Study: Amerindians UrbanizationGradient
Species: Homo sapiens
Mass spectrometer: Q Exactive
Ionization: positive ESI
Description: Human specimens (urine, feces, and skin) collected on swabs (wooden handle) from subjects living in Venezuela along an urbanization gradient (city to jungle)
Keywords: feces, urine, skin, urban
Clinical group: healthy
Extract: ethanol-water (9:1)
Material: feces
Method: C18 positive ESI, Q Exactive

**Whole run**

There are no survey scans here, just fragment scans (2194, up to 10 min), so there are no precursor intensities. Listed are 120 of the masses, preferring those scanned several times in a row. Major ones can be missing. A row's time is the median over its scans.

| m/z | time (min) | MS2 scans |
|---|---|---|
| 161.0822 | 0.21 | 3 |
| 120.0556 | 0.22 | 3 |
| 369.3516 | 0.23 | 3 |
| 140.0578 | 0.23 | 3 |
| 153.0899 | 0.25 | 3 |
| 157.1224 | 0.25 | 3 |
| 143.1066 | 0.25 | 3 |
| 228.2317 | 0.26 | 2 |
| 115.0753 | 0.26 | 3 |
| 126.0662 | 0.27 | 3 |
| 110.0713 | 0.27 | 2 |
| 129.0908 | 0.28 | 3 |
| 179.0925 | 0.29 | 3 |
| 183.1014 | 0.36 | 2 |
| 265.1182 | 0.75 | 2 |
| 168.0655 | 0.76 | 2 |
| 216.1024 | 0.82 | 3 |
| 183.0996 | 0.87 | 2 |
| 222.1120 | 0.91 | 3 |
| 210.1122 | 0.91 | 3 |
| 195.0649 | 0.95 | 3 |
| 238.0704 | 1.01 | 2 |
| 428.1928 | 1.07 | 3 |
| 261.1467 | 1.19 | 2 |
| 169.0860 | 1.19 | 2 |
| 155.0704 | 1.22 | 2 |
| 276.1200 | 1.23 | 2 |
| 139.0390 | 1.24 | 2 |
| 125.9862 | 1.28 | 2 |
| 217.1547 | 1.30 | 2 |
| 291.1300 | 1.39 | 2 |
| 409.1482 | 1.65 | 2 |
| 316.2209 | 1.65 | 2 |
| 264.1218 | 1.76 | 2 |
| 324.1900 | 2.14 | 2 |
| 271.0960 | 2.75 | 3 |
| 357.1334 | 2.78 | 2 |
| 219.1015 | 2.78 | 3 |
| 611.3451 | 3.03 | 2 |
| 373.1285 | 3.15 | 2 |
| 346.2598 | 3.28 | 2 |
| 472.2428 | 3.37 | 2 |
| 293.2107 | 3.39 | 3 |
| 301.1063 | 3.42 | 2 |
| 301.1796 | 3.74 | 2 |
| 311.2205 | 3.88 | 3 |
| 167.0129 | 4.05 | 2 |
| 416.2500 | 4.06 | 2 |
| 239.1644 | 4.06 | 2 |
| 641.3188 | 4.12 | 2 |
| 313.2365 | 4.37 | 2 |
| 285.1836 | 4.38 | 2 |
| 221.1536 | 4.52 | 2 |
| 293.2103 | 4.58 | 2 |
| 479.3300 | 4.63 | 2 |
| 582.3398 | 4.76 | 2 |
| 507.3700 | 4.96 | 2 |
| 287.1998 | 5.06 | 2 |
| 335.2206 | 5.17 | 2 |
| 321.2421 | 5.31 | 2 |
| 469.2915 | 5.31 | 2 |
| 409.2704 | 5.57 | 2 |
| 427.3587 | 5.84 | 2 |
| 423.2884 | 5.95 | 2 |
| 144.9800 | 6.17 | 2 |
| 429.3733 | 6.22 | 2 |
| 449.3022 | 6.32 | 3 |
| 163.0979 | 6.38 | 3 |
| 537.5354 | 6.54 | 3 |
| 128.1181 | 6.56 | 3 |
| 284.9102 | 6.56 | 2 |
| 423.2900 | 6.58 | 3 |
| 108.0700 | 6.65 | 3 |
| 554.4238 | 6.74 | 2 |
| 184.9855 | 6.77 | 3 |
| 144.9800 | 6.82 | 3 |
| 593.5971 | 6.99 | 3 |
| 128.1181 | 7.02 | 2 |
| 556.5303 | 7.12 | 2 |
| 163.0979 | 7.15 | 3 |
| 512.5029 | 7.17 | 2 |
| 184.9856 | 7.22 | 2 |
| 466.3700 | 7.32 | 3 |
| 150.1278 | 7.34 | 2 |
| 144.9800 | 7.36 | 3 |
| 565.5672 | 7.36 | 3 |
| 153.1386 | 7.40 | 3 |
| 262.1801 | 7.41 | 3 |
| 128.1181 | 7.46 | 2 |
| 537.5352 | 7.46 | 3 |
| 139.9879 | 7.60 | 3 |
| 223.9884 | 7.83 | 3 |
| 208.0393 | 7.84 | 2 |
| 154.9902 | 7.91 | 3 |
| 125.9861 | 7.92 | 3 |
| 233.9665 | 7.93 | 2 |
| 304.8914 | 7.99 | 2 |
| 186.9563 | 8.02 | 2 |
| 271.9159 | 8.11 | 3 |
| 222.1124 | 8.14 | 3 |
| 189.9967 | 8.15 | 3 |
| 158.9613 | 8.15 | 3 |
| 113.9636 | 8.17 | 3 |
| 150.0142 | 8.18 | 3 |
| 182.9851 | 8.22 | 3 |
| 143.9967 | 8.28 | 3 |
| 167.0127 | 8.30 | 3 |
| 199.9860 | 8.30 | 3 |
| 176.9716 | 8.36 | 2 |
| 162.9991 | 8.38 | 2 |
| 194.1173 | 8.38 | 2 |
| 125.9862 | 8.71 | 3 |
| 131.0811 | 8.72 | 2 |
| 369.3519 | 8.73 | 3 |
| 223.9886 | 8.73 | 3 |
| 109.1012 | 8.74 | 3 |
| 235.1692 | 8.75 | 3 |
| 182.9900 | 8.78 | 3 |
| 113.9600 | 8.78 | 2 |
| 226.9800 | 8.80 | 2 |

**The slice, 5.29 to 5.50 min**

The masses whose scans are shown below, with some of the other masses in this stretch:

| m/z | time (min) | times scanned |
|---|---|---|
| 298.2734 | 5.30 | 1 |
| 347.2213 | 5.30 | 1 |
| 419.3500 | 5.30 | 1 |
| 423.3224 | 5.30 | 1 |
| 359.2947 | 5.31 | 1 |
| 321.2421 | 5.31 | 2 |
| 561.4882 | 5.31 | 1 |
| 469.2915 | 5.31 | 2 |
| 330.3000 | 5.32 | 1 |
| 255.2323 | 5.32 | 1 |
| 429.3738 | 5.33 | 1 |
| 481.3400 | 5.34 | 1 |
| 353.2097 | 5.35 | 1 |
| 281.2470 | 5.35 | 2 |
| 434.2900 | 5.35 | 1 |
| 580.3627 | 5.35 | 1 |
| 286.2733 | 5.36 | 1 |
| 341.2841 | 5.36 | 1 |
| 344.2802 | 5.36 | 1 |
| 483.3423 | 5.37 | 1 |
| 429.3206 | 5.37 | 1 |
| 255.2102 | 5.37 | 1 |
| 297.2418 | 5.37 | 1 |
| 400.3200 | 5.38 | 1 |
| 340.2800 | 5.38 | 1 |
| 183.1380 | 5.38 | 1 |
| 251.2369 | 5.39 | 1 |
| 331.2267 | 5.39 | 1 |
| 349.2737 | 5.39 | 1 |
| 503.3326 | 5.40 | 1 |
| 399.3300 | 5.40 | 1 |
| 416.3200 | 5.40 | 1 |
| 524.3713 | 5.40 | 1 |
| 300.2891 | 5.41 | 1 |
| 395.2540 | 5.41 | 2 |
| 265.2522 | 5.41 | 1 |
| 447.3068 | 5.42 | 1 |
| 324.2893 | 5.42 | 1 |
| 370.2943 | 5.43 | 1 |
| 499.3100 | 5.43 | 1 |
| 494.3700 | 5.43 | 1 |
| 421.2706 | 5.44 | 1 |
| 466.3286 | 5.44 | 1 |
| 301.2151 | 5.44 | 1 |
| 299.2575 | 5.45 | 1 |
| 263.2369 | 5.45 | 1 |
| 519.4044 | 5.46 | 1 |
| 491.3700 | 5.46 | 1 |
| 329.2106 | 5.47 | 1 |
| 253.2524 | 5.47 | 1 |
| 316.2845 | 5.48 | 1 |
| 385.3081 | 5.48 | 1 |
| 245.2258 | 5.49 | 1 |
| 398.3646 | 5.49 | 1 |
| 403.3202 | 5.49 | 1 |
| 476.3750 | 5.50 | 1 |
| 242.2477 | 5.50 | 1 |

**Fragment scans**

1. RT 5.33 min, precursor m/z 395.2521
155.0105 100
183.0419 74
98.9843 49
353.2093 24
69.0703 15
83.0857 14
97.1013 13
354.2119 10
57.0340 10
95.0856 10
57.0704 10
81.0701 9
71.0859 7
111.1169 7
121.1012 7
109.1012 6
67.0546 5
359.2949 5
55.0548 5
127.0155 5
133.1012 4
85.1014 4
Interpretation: By mass alone: 111.1169 C8H15+, 109.1012 C8H13+, 97.1013 C7H13+, 95.0856 C7H11+, 83.0857 C6H11+, 81.0701 C6H9+, 71.0859 C5H11+, 69.0703 C5H9+, 67.0546 C5H7+, 57.0704 C4H9+, 57.0340 C3H5O+.

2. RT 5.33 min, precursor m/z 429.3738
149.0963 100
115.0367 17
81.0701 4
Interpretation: The ion is C29H49O2+. Confidence 0.92. Class: Prenol lipids.
Peaks:
- 149.0963 C10H13O+
- 81.0701 C6H9+
Chance of each structure for C29H48O2 [M+H]+:
- 10% CC(=CCCC(C)CCCC1(C)CCc2c(C)c(O)c(C)c(C)c2O1)CCCC(C)C
- 3% Cc1cc(C)c2c(c1C)OC(C)(CCCC(C)CCCC(C)CCCC1(C)CO1)CC2 (in silico)
- 87% something else

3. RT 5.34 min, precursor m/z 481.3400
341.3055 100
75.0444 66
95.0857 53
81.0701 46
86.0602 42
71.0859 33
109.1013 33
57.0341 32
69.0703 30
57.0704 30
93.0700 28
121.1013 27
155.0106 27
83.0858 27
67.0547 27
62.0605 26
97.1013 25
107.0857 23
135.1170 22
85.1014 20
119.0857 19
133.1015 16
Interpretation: By mass alone: 135.1170 C10H15+, 133.1015 C10H13+, 119.0857 C9H11+, 109.1013 C8H13+, 107.0857 C8H11+, 97.1013 C7H13+, 95.0857 C7H11+, 93.0700 C7H9+, 86.0602 C4H8NO+, 85.1014 C6H13+, 83.0858 C6H11+, 81.0701 C6H9+, 75.0444 C3H7O2+, 71.0859 C5H11+, 69.0703 C5H9+, 67.0547 C5H7+, 62.0605 C2H8NO+, 57.0704 C4H9+, 57.0341 C3H5O+. Candidate ion formulas, none certain: C30H45N2O3+, score 0.08.

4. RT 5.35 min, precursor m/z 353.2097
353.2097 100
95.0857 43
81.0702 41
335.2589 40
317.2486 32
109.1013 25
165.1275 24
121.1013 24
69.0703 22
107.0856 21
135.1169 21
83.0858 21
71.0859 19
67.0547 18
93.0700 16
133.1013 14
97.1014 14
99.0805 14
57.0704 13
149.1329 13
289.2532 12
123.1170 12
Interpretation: Likely formula C21H30O3 ([M+Na]+, ion C21H30NaO3+). Confidence 0.83. Class: Prenol lipids. Another ion of the same compound would help confirm this.
Peaks:
- 353.2097 C21H30NaO3+ (precursor)
- 165.1275 C11H17O+ (C10H13NaO2 lost)
- 149.1329 C11H17+
- 135.1169 C10H15+
- 133.1013 C10H13+
- 123.1170 C9H15+
- 109.1013 C8H13+
- 107.0856 C8H11+
- 99.0805 C6H11O+
- 97.1014 C7H13+
- 95.0857 C7H11+
- 93.0700 C7H9+
- 83.0858 C6H11+
- 81.0702 C6H9+
- 71.0859 C5H11+
- 69.0703 C5H9+
- 67.0547 C5H7+
- 57.0704 C4H9+

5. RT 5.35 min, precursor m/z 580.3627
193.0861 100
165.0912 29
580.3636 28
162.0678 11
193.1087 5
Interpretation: Candidate ion formulas, none certain: C35H50NO6+, score 0.83. Assuming C35H50NO6+: peaks explained: 193.0861 C11H13O3+, 165.0912 C10H13O2+.

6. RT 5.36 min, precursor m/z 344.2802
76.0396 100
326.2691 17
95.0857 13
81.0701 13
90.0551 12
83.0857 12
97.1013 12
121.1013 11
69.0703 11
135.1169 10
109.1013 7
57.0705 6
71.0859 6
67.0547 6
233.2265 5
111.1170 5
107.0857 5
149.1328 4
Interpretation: The ion is C19H38NO4+. Confidence 1.00.
Peaks:
- 326.2691 C19H36NO3+ (H2O lost)
- 233.2265 C17H29+
- 149.1328 C11H17+
- 135.1169 C10H15+
- 111.1170 C8H15+
- 109.1013 C8H13+
- 107.0857 C8H11+
- 97.1013 C7H13+
- 95.0857 C7H11+
- 90.0551 C3H8NO2+
- 83.0857 C6H11+
- 81.0701 C6H9+
- 76.0396 C2H6NO2+
- 71.0859 C5H11+
- 69.0703 C5H9+
- 67.0547 C5H7+
- 57.0705 C4H9+

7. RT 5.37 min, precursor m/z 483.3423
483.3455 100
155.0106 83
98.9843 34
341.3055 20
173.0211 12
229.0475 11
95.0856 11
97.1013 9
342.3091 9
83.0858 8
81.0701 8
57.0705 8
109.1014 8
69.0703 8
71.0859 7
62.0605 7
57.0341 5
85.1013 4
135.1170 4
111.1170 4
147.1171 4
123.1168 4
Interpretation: By mass alone: 135.1170 C10H15+, 111.1170 C8H15+, 109.1014 C8H13+, 97.1013 C7H13+, 95.0856 C7H11+, 85.1013 C6H13+, 83.0858 C6H11+, 81.0701 C6H9+, 71.0859 C5H11+, 69.0703 C5H9+, 62.0605 C2H8NO+, 57.0705 C4H9+, 57.0341 C3H5O+. Candidate ion formulas, none certain: C29H48NaO4+, score 0.08.

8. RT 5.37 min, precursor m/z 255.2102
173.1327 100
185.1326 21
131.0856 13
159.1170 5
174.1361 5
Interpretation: The ion is C19H27+. Confidence 1.00.
Peaks:
- 185.1326 C14H17+ (C5H10 lost)
- 173.1327 C13H17+ (C6H10 lost)
- 159.1170 C12H15+ (C7H12 lost)
- 131.0856 C10H11+ (C9H16 lost)

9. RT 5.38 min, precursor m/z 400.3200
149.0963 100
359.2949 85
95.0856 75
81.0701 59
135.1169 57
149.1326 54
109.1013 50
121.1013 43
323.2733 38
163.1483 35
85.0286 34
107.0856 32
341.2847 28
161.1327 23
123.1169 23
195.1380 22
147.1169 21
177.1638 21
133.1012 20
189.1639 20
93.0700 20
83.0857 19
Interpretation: Best ion formula, uncertain: C26H42NO2+. Confidence 0.58.
Peaks:
- 359.2949 C24H39O2+ (C2H3N lost)
- 341.2847 C24H37O+ (C2H5NO lost)
- 323.2733 C24H35+ (C2H7NO2 lost)
- 195.1380 C12H19O2+
- 189.1639 C14H21+
- 177.1638 C13H21+
- 163.1483 C12H19+
- 161.1327 C12H17+
- 149.1326 C11H17+
- 149.0963 C10H13O+
- 147.1169 C11H15+
- 135.1169 C10H15+
- 133.1012 C10H13+
- 123.1169 C9H15+
- 109.1013 C8H13+
- 107.0856 C8H11+
- 95.0856 C7H11+
- 93.0700 C7H9+
- 85.0286 C4H5O2+
- 83.0857 C6H11+
- 81.0701 C6H9+

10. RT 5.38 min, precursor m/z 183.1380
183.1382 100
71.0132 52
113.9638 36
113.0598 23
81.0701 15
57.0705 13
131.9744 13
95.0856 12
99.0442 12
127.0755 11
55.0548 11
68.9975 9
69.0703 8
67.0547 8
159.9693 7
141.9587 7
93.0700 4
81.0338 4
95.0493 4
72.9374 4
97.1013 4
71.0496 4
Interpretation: Likely formula C11H18O2 ([M+H]+, ion C11H19O2+). Confidence 0.95.
Peaks:
- 183.1382 C11H19O2+ (precursor)
- 127.0755 C7H11O2+ (C4H8 lost)
- 113.0598 C6H9O2+ (C5H10 lost)
- 99.0442 C5H7O2+ (C6H12 lost)
- 97.1013 C7H13+ (C4H6O2 lost)
- 95.0856 C7H11+ (C4H8O2 lost)
- 95.0493 C6H7O+ (C5H12O lost)
- 93.0700 C7H9+ (C4H10O2 lost)
- 81.0701 C6H9+ (C5H10O2 lost)
- 81.0338 C5H5O+ (C6H14O lost)
- 71.0496 C4H7O+ (C7H12O lost)
- 71.0132 C3H3O2+ (C8H16 lost)
- 69.0703 C5H9+ (C6H10O2 lost)
- 68.9975 C3HO2+ (C8H18 lost)
- 67.0547 C5H7+ (C6H12O2 lost)
- 57.0705 C4H9+ (C7H10O2 lost)
- 55.0548 C4H7+ (C7H12O2 lost)

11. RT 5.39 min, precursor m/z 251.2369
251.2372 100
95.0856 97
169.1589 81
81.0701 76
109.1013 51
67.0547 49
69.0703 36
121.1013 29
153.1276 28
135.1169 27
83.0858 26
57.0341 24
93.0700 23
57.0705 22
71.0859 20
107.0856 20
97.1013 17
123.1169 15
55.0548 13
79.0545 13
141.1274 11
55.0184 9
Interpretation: The ion is C17H31O+. Confidence 1.00. Class: Organooxygen compounds.
Peaks:
- 251.2372 C17H31O+ (precursor)
- 169.1589 C11H21O+ (C6H10 lost)
- 153.1276 C10H17O+ (C7H14 lost)
- 141.1274 C9H17O+ (C8H14 lost)
- 135.1169 C10H15+ (C7H16O lost)
- 123.1169 C9H15+ (C8H16O lost)
- 109.1013 C8H13+ (C9H18O lost)
- 107.0856 C8H11+ (C9H20O lost)
- 97.1013 C7H13+ (C10H18O lost)
- 95.0856 C7H11+ (C10H20O lost)
- 93.0700 C7H9+ (C10H22O lost)
- 83.0858 C6H11+ (C11H20O lost)
- 81.0701 C6H9+ (C11H22O lost)
- 79.0545 C6H7+ (C11H24O lost)
- 71.0859 C5H11+ (C12H20O lost)
- 69.0703 C5H9+ (C12H22O lost)
- 67.0547 C5H7+ (C12H24O lost)
- 57.0705 C4H9+ (C13H22O lost)
- 57.0341 C3H5O+ (C14H26 lost)
- 55.0548 C4H7+ (C13H24O lost)
- 55.0184 C3H3O+ (C14H28 lost)

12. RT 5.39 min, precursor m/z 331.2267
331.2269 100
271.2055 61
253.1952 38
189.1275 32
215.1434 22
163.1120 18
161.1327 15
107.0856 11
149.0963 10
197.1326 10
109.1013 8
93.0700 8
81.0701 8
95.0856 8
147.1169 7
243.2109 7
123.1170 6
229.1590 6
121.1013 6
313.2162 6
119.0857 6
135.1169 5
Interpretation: Appears at about the same time as scan 4, and the two masses fit one molecule, C21H30O3, as [M+Na]+ there and [M+H]+ here. The ion is then C21H31O3+.
Peaks:
- 331.2269 C21H31O3+ (precursor)
- 313.2162 C21H29O2+ (H2O lost)
- 271.2055 C19H27O+ (C2H4O2 lost)
- 253.1952 C19H25+ (C2H6O3 lost)
- 243.2109 C18H27+ (C3H4O3 lost)
- 229.1590 C16H21O+ (C5H10O2 lost)
- 215.1434 C15H19O+ (C6H12O2 lost)
- 197.1326 C15H17+ (C6H14O3 lost)
- 189.1275 C13H17O+ (C8H14O2 lost)
- 163.1120 C11H15O+ (C10H16O2 lost)
- 161.1327 C12H17+ (C9H14O3 lost)
- 149.0963 C10H13O+ (C11H18O2 lost)
- 147.1169 C11H15+ (C10H16O3 lost)
- 135.1169 C10H15+ (C11H16O3 lost)
- 123.1170 C9H15+
- 119.0857 C9H11+
- 109.1013 C8H13+
- 107.0856 C8H11+
- 95.0856 C7H11+
- 93.0700 C7H9+
- 81.0701 C6H9+

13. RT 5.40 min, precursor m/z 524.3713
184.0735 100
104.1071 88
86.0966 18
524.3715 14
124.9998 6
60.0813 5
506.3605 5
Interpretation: lysophosphatidylcholine; LPC 18:0; C26H54NO7P; [M+H]+.
Peaks:
- 524.3715 C26H55NO7P+ (precursor)
- 506.3605 C26H53NO6P+ (H2O lost)
- 184.0735 C5H15NO4P+
- 124.9998 C2H6O4P+
- 104.1071 C5H14NO+
- 86.0966 C5H12N+
- 60.0813 C3H10N+

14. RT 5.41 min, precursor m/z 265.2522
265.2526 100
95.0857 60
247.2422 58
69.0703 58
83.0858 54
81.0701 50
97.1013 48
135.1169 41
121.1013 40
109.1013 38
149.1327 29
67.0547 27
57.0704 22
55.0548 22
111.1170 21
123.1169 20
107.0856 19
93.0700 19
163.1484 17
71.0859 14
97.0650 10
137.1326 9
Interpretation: The ion is C18H33O+. Confidence 1.00. Class: Fatty Acyls.
Peaks:
- 265.2526 C18H33O+ (precursor)
- 247.2422 C18H31+ (H2O lost)
- 163.1484 C12H19+ (C6H14O lost)
- 149.1327 C11H17+ (C7H16O lost)
- 137.1326 C10H17+ (C8H16O lost)
- 135.1169 C10H15+ (C8H18O lost)
- 123.1169 C9H15+ (C9H18O lost)
- 111.1170 C8H15+ (C10H18O lost)
- 109.1013 C8H13+ (C10H20O lost)
- 107.0856 C8H11+ (C10H22O lost)
- 97.1013 C7H13+ (C11H20O lost)
- 97.0650 C6H9O+ (C12H24 lost)
- 95.0857 C7H11+ (C11H22O lost)
- 93.0700 C7H9+ (C11H24O lost)
- 83.0858 C6H11+ (C12H22O lost)
- 81.0701 C6H9+ (C12H24O lost)
- 71.0859 C5H11+ (C13H22O lost)
- 69.0703 C5H9+ (C13H24O lost)
- 67.0547 C5H7+ (C13H26O lost)
- 57.0704 C4H9+
- 55.0548 C4H7+

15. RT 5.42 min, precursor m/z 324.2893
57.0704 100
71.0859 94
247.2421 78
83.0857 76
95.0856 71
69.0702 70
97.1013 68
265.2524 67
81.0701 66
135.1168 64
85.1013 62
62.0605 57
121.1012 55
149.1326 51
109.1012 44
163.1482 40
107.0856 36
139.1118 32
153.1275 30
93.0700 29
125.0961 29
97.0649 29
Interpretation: Lipid: NAE 18:2 (C20H37NO2, [M+H]+).
Peaks:
- 265.2524 C18H33O+ (C2H5NO lost)
- 247.2421 C18H31+ (C2H7NO2 lost)
- 163.1482 C12H19+ (C8H19NO2 lost)
- 153.1275 C10H17O+ (C10H21NO lost)
- 149.1326 C11H17+ (C9H21NO2 lost)
- 139.1118 C9H15O+ (C11H23NO lost)
- 135.1168 C10H15+ (C10H23NO2 lost)
- 125.0961 C8H13O+ (C12H25NO lost)
- 109.1012 C8H13+
- 107.0856 C8H11+
- 97.1013 C7H13+
- 97.0649 C6H9O+
- 95.0856 C7H11+
- 93.0700 C7H9+
- 85.1013 C6H13+
- 83.0857 C6H11+
- 81.0701 C6H9+
- 71.0859 C5H11+
- 69.0702 C5H9+
- 62.0605 C2H8NO+
- 57.0704 C4H9+

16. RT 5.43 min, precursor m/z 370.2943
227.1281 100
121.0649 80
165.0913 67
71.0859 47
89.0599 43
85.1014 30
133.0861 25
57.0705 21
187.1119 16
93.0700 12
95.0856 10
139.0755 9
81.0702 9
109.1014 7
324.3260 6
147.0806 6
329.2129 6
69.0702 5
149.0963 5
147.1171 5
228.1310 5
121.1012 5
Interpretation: Likely formula C21H36O4 ([M+NH4]+, ion C21H40NO4+). Confidence 0.95. Class: Phenol ethers.
Peaks:
- 227.1281 C12H19O4+ (C9H21N lost)
- 187.1119 C13H15O+
- 165.0913 C10H13O2+
- 149.0963 C10H13O+
- 147.1171 C11H15+
- 147.0806 C10H11O+
- 139.0755 C8H11O2+
- 121.0649 C8H9O+
- 109.1014 C8H13+
- 95.0856 C7H11+
- 93.0700 C7H9+
- 85.1014 C6H13+
- 81.0702 C6H9+
- 71.0859 C5H11+
- 69.0702 C5H9+
- 57.0705 C4H9+

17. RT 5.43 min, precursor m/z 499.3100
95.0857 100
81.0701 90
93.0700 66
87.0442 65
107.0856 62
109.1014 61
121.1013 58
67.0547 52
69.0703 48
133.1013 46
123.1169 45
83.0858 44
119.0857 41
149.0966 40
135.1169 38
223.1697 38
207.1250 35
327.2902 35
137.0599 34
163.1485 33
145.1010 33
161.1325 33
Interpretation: By mass alone: 163.1485 C12H19+, 161.1325 C12H17+, 149.0966 C10H13O+, 145.1010 C11H13+, 135.1169 C10H15+, 133.1013 C10H13+, 123.1169 C9H15+, 119.0857 C9H11+, 109.1014 C8H13+, 107.0856 C8H11+, 95.0857 C7H11+, 93.0700 C7H9+, 87.0442 C4H7O2+, 83.0858 C6H11+, 81.0701 C6H9+, 69.0703 C5H9+, 67.0547 C5H7+. Candidate ion formulas, none certain: C23H47O11+, score 0.31; C27H47O6S+, score 0.13.

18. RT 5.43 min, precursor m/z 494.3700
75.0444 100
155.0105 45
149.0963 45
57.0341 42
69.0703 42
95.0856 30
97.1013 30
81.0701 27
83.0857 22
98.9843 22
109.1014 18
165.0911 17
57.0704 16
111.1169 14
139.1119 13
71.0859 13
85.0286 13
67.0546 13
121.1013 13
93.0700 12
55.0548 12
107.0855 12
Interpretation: By mass alone: 111.1169 C8H15+, 109.1014 C8H13+, 107.0855 C8H11+, 97.1013 C7H13+, 95.0856 C7H11+, 93.0700 C7H9+, 85.0286 C4H5O2+, 83.0857 C6H11+, 81.0701 C6H9+, 75.0444 C3H7O2+, 71.0859 C5H11+, 69.0703 C5H9+, 67.0546 C5H7+, 57.0704 C4H9+, 57.0341 C3H5O+, 55.0548 C4H7+.

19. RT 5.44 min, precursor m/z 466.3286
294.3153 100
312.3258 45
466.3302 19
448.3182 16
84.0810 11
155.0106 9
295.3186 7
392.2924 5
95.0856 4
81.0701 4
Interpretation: Likely formula C23H48NO6P ([M+H]+, ion C23H49NO6P+). Confidence 0.97. Class: Glycerophospholipids.
Peaks:
- 466.3302 C23H49NO6P+ (precursor)
- 448.3182 C23H47NO5P+ (H2O lost)
- 392.2924 C20H43NO4P+ (C3H6O2 lost)
- 312.3258 C20H42NO+ (C3H7O5P lost)
- 294.3153 C20H40N+ (C3H9O6P lost)
- 155.0106 C3H8O5P+
- 95.0856 C7H11+
- 84.0810 C5H10N+
- 81.0701 C6H9+

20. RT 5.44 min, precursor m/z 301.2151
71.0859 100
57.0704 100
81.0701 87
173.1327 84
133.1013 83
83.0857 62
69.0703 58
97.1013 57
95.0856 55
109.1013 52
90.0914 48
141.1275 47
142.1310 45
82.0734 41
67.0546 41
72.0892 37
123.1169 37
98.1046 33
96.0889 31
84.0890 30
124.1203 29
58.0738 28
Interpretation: Best ion formula, uncertain: C20H29O2+. Confidence 0.84.
Peaks:
- 173.1327 C13H17+ (C7H12O2 lost)
- 141.1275 C9H17O+ (C11H12O lost)
- 133.1013 C10H13+ (C10H16O2 lost)
- 123.1169 C9H15+ (C11H14O2 lost)
- 109.1013 C8H13+ (C12H16O2 lost)
- 97.1013 C7H13+
- 95.0856 C7H11+
- 83.0857 C6H11+
- 81.0701 C6H9+
- 71.0859 C5H11+
- 69.0703 C5H9+
- 67.0546 C5H7+
- 57.0704 C4H9+

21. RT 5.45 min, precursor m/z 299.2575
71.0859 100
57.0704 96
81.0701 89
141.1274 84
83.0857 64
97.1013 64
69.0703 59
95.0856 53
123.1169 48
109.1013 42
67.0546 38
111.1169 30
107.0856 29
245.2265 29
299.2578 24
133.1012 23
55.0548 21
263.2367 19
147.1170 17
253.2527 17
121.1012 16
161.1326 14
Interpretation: The ion is C18H35O3+. Confidence 1.00. Class: Fatty Acyls.
Peaks:
- 299.2578 C18H35O3+ (precursor)
- 263.2367 C18H31O+ (2 H2O lost)
- 253.2527 C17H33O+ (CH2O2 lost)
- 245.2265 C18H29+ (3 H2O lost)
- 161.1326 C12H17+
- 147.1170 C11H15+
- 141.1274 C9H17O+ (C9H18O2 lost)
- 133.1012 C10H13+
- 123.1169 C9H15+ (C9H20O3 lost)
- 111.1169 C8H15+ (C10H20O3 lost)
- 109.1013 C8H13+ (C10H22O3 lost)
- 107.0856 C8H11+
- 97.1013 C7H13+
- 95.0856 C7H11+
- 83.0857 C6H11+
- 81.0701 C6H9+
- 71.0859 C5H11+
- 69.0703 C5H9+
- 67.0546 C5H7+
- 57.0704 C4H9+
- 55.0548 C4H7+

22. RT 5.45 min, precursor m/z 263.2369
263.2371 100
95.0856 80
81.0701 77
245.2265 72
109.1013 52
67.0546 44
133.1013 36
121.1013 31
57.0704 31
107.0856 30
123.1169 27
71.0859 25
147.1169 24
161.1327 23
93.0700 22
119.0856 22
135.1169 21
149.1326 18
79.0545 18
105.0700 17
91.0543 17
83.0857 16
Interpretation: The ion is C18H31O+. Confidence 1.00.
Peaks:
- 263.2371 C18H31O+ (precursor)
- 245.2265 C18H29+ (H2O lost)
- 161.1327 C12H17+ (C6H14O lost)
- 149.1326 C11H17+ (C7H14O lost)
- 147.1169 C11H15+ (C7H16O lost)
- 135.1169 C10H15+ (C8H16O lost)
- 133.1013 C10H13+ (C8H18O lost)
- 123.1169 C9H15+ (C9H16O lost)
- 119.0856 C9H11+ (C9H20O lost)
- 109.1013 C8H13+ (C10H18O lost)
- 107.0856 C8H11+ (C10H20O lost)
- 105.0700 C8H9+ (C10H22O lost)
- 95.0856 C7H11+ (C11H20O lost)
- 93.0700 C7H9+ (C11H22O lost)
- 91.0543 C7H7+ (C11H24O lost)
- 83.0857 C6H11+ (C12H20O lost)
- 81.0701 C6H9+ (C12H22O lost)
- 79.0545 C6H7+ (C12H24O lost)
- 71.0859 C5H11+ (C13H20O lost)
- 67.0546 C5H7+ (C13H24O lost)
- 57.0704 C4H9+

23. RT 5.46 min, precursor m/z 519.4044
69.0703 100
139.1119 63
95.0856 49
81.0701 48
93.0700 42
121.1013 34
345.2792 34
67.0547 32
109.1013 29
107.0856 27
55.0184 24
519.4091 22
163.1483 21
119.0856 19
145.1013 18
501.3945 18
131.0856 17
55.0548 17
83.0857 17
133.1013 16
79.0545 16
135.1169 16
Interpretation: Likely formula C32H54O5 ([M+H]+, ion C32H55O5+). Confidence 0.74.
Peaks:
- 519.4091 C32H55O5+ (precursor)
- 501.3945 C32H53O4+ (H2O lost)
- 345.2792 C23H37O2+ (C9H18O3 lost)
- 163.1483 C12H19+
- 145.1013 C11H13+
- 139.1119 C9H15O+
- 135.1169 C10H15+
- 133.1013 C10H13+
- 131.0856 C10H11+
- 119.0856 C9H11+
- 109.1013 C8H13+
- 107.0856 C8H11+
- 95.0856 C7H11+
- 93.0700 C7H9+
- 83.0857 C6H11+
- 81.0701 C6H9+
- 79.0545 C6H7+
- 69.0703 C5H9+
- 67.0547 C5H7+
- 55.0548 C4H7+
- 55.0184 C3H3O+

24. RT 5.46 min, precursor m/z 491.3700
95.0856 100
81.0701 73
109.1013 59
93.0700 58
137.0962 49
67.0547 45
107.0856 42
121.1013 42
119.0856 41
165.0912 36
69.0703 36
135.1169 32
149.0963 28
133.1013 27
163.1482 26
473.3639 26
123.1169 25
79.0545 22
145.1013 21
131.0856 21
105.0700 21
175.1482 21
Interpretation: The ion is C30H51O5+. Confidence 0.98.
Peaks:
- 473.3639 C30H49O4+ (H2O lost)
- 175.1482 C13H19+
- 165.0912 C10H13O2+
- 163.1482 C12H19+
- 149.0963 C10H13O+
- 145.1013 C11H13+
- 137.0962 C9H13O+
- 135.1169 C10H15+
- 133.1013 C10H13+
- 131.0856 C10H11+
- 123.1169 C9H15+
- 119.0856 C9H11+
- 109.1013 C8H13+
- 107.0856 C8H11+
- 105.0700 C8H9+
- 95.0856 C7H11+
- 93.0700 C7H9+
- 81.0701 C6H9+
- 79.0545 C6H7+
- 69.0703 C5H9+
- 67.0547 C5H7+

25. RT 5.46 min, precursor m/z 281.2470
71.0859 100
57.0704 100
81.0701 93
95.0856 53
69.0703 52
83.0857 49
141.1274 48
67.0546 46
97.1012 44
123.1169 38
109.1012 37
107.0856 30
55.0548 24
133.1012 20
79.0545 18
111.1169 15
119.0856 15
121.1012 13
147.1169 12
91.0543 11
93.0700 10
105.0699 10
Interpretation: The ion is C18H33O2+. Confidence 1.00. Class: Fatty Acyls.
Peaks:
- 147.1169 C11H15+
- 141.1274 C9H17O+ (C9H16O lost)
- 133.1012 C10H13+
- 123.1169 C9H15+ (C9H18O2 lost)
- 119.0856 C9H11+
- 111.1169 C8H15+ (C10H18O2 lost)
- 109.1012 C8H13+ (C10H20O2 lost)
- 107.0856 C8H11+ (C10H22O2 lost)
- 105.0699 C8H9+
- 97.1012 C7H13+ (C11H20O2 lost)
- 95.0856 C7H11+ (C11H22O2 lost)
- 93.0700 C7H9+ (C11H24O2 lost)
- 91.0543 C7H7+
- 83.0857 C6H11+ (C12H22O2 lost)
- 81.0701 C6H9+
- 79.0545 C6H7+
- 71.0859 C5H11+
- 69.0703 C5H9+
- 67.0546 C5H7+
- 57.0704 C4H9+
- 55.0548 C4H7+

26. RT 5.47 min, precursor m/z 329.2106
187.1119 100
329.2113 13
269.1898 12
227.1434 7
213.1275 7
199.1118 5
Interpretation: Likely formula C21H28O3 ([M+H]+, ion C21H29O3+). Confidence 0.99. Class: Prenol lipids.
Peaks:
- 329.2113 C21H29O3+ (precursor)
- 269.1898 C19H25O+ (C2H4O2 lost)
- 227.1434 C16H19O+ (C5H10O2 lost)
- 213.1275 C15H17O+ (C6H12O2 lost)
- 199.1118 C14H15O+ (C7H14O2 lost)
- 187.1119 C13H15O+ (C8H14O2 lost)
Chance of each structure for C21H28O3 [M+H]+:
- 49% methyl 7-oxodehydroabietate, COC(=O)C1(C)CCCC2(C)c3ccc(C(C)C)cc3C(=O)CC12
- 14% COC(=O)C1(C)CCCC2(C)c3cc(O)c(C(C)C)cc3C=CC12
- 6% C=C(C)c1cc(O)cc2c1CCC1C(C)(C(=O)OC)CCCC21C
- 31% something else

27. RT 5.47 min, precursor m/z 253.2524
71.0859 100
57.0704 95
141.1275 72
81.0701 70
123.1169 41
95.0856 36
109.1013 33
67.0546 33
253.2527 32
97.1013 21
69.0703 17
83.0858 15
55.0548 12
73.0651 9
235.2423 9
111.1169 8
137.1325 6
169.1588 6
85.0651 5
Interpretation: The ion is C17H33O+. Confidence 1.00. Class: Fatty Acyls.
Peaks:
- 253.2527 C17H33O+ (precursor)
- 235.2423 C17H31+ (H2O lost)
- 169.1588 C11H21O+ (C6H12 lost)
- 141.1275 C9H17O+ (C8H16 lost)
- 137.1325 C10H17+ (C7H16O lost)
- 123.1169 C9H15+ (C8H18O lost)
- 111.1169 C8H15+ (C9H18O lost)
- 109.1013 C8H13+ (C9H20O lost)
- 97.1013 C7H13+ (C10H20O lost)
- 95.0856 C7H11+ (C10H22O lost)
- 85.0651 C5H9O+ (C12H24 lost)
- 83.0858 C6H11+ (C11H22O lost)
- 81.0701 C6H9+ (C11H24O lost)
- 73.0651 C4H9O+ (C13H24 lost)
- 71.0859 C5H11+ (C12H22O lost)
- 69.0703 C5H9+ (C12H24O lost)
- 67.0546 C5H7+ (C12H26O lost)
- 57.0704 C4H9+ (C13H24O lost)
- 55.0548 C4H7+ (C13H26O lost)

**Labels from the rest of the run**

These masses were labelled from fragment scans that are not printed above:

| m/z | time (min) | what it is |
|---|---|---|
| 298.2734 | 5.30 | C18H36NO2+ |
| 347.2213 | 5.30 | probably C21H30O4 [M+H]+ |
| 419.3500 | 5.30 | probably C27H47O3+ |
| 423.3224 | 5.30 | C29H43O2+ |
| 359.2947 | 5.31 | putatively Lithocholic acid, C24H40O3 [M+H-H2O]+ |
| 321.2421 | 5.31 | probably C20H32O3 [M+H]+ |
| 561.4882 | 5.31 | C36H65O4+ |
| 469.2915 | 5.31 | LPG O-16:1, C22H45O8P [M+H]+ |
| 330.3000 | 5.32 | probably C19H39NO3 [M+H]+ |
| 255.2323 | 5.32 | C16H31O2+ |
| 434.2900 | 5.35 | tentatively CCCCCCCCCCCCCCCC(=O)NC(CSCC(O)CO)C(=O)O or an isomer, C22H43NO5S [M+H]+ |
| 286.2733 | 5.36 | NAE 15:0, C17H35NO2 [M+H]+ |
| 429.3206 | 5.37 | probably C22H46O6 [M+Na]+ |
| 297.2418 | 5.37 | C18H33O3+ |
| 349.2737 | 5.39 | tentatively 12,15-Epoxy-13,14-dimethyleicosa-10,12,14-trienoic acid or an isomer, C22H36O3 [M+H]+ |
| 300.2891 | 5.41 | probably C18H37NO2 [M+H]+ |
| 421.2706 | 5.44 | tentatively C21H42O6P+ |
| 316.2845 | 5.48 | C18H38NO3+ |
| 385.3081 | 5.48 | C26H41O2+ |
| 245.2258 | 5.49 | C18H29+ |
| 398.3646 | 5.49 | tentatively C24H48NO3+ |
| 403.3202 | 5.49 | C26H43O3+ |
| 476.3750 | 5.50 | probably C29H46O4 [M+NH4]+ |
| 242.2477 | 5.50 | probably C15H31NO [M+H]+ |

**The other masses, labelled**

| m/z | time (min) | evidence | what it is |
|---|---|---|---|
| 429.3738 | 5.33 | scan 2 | C29H49O2+ |
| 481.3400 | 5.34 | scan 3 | unassigned |
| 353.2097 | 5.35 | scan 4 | probably C21H30O3 [M+Na]+ |
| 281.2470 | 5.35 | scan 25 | C18H33O2+ |
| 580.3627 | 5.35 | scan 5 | unassigned |
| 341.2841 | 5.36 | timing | probably [M+H-2H2O]+ of the molecule that gives 359.2947 (putatively Lithocholic acid) |
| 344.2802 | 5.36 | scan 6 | C19H38NO4+ |
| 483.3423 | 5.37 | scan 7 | unassigned |
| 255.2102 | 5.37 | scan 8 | C19H27+ |
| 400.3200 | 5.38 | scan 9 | tentatively C26H42NO2+ |
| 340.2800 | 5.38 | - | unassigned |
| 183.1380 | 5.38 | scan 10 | probably C11H18O2 [M+H]+ |
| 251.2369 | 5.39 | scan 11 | C17H31O+ |
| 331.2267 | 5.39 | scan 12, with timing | probably [M+H]+ of the molecule that gives 353.2097 (C21H30O3) |
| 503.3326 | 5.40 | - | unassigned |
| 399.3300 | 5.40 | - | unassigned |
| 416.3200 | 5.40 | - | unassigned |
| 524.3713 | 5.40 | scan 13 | LPC 18:0, C26H54NO7P [M+H]+ |
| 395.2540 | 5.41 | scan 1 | unassigned |
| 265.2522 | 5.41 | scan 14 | C18H33O+ |
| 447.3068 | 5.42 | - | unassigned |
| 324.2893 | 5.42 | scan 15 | NAE 18:2, C20H37NO2 [M+H]+ |
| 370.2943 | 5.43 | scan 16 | probably C21H36O4 [M+NH4]+ |
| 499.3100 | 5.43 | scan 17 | unassigned |
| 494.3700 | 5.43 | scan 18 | unassigned |
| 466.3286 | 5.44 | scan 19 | probably C23H48NO6P [M+H]+ |
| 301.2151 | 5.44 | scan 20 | tentatively C20H29O2+ |
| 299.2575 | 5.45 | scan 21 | C18H35O3+ |
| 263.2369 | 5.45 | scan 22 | C18H31O+ |
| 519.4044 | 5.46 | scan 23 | probably C32H54O5 [M+H]+ |
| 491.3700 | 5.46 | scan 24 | C30H51O5+ |
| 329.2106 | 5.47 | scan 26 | probably C21H28O3 [M+H]+ |
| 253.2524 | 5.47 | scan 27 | C17H33O+ |

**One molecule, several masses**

- At 5.31 min, 2 masses probably come from one molecule, putatively Lithocholic acid (C24H40O3): 359.2947 [M+H-H2O]+ and 341.2841 [M+H-2H2O]+.
- At 5.35 min, 2 masses probably come from one molecule, C21H30O3: 353.2097 [M+Na]+ and 331.2267 [M+H]+.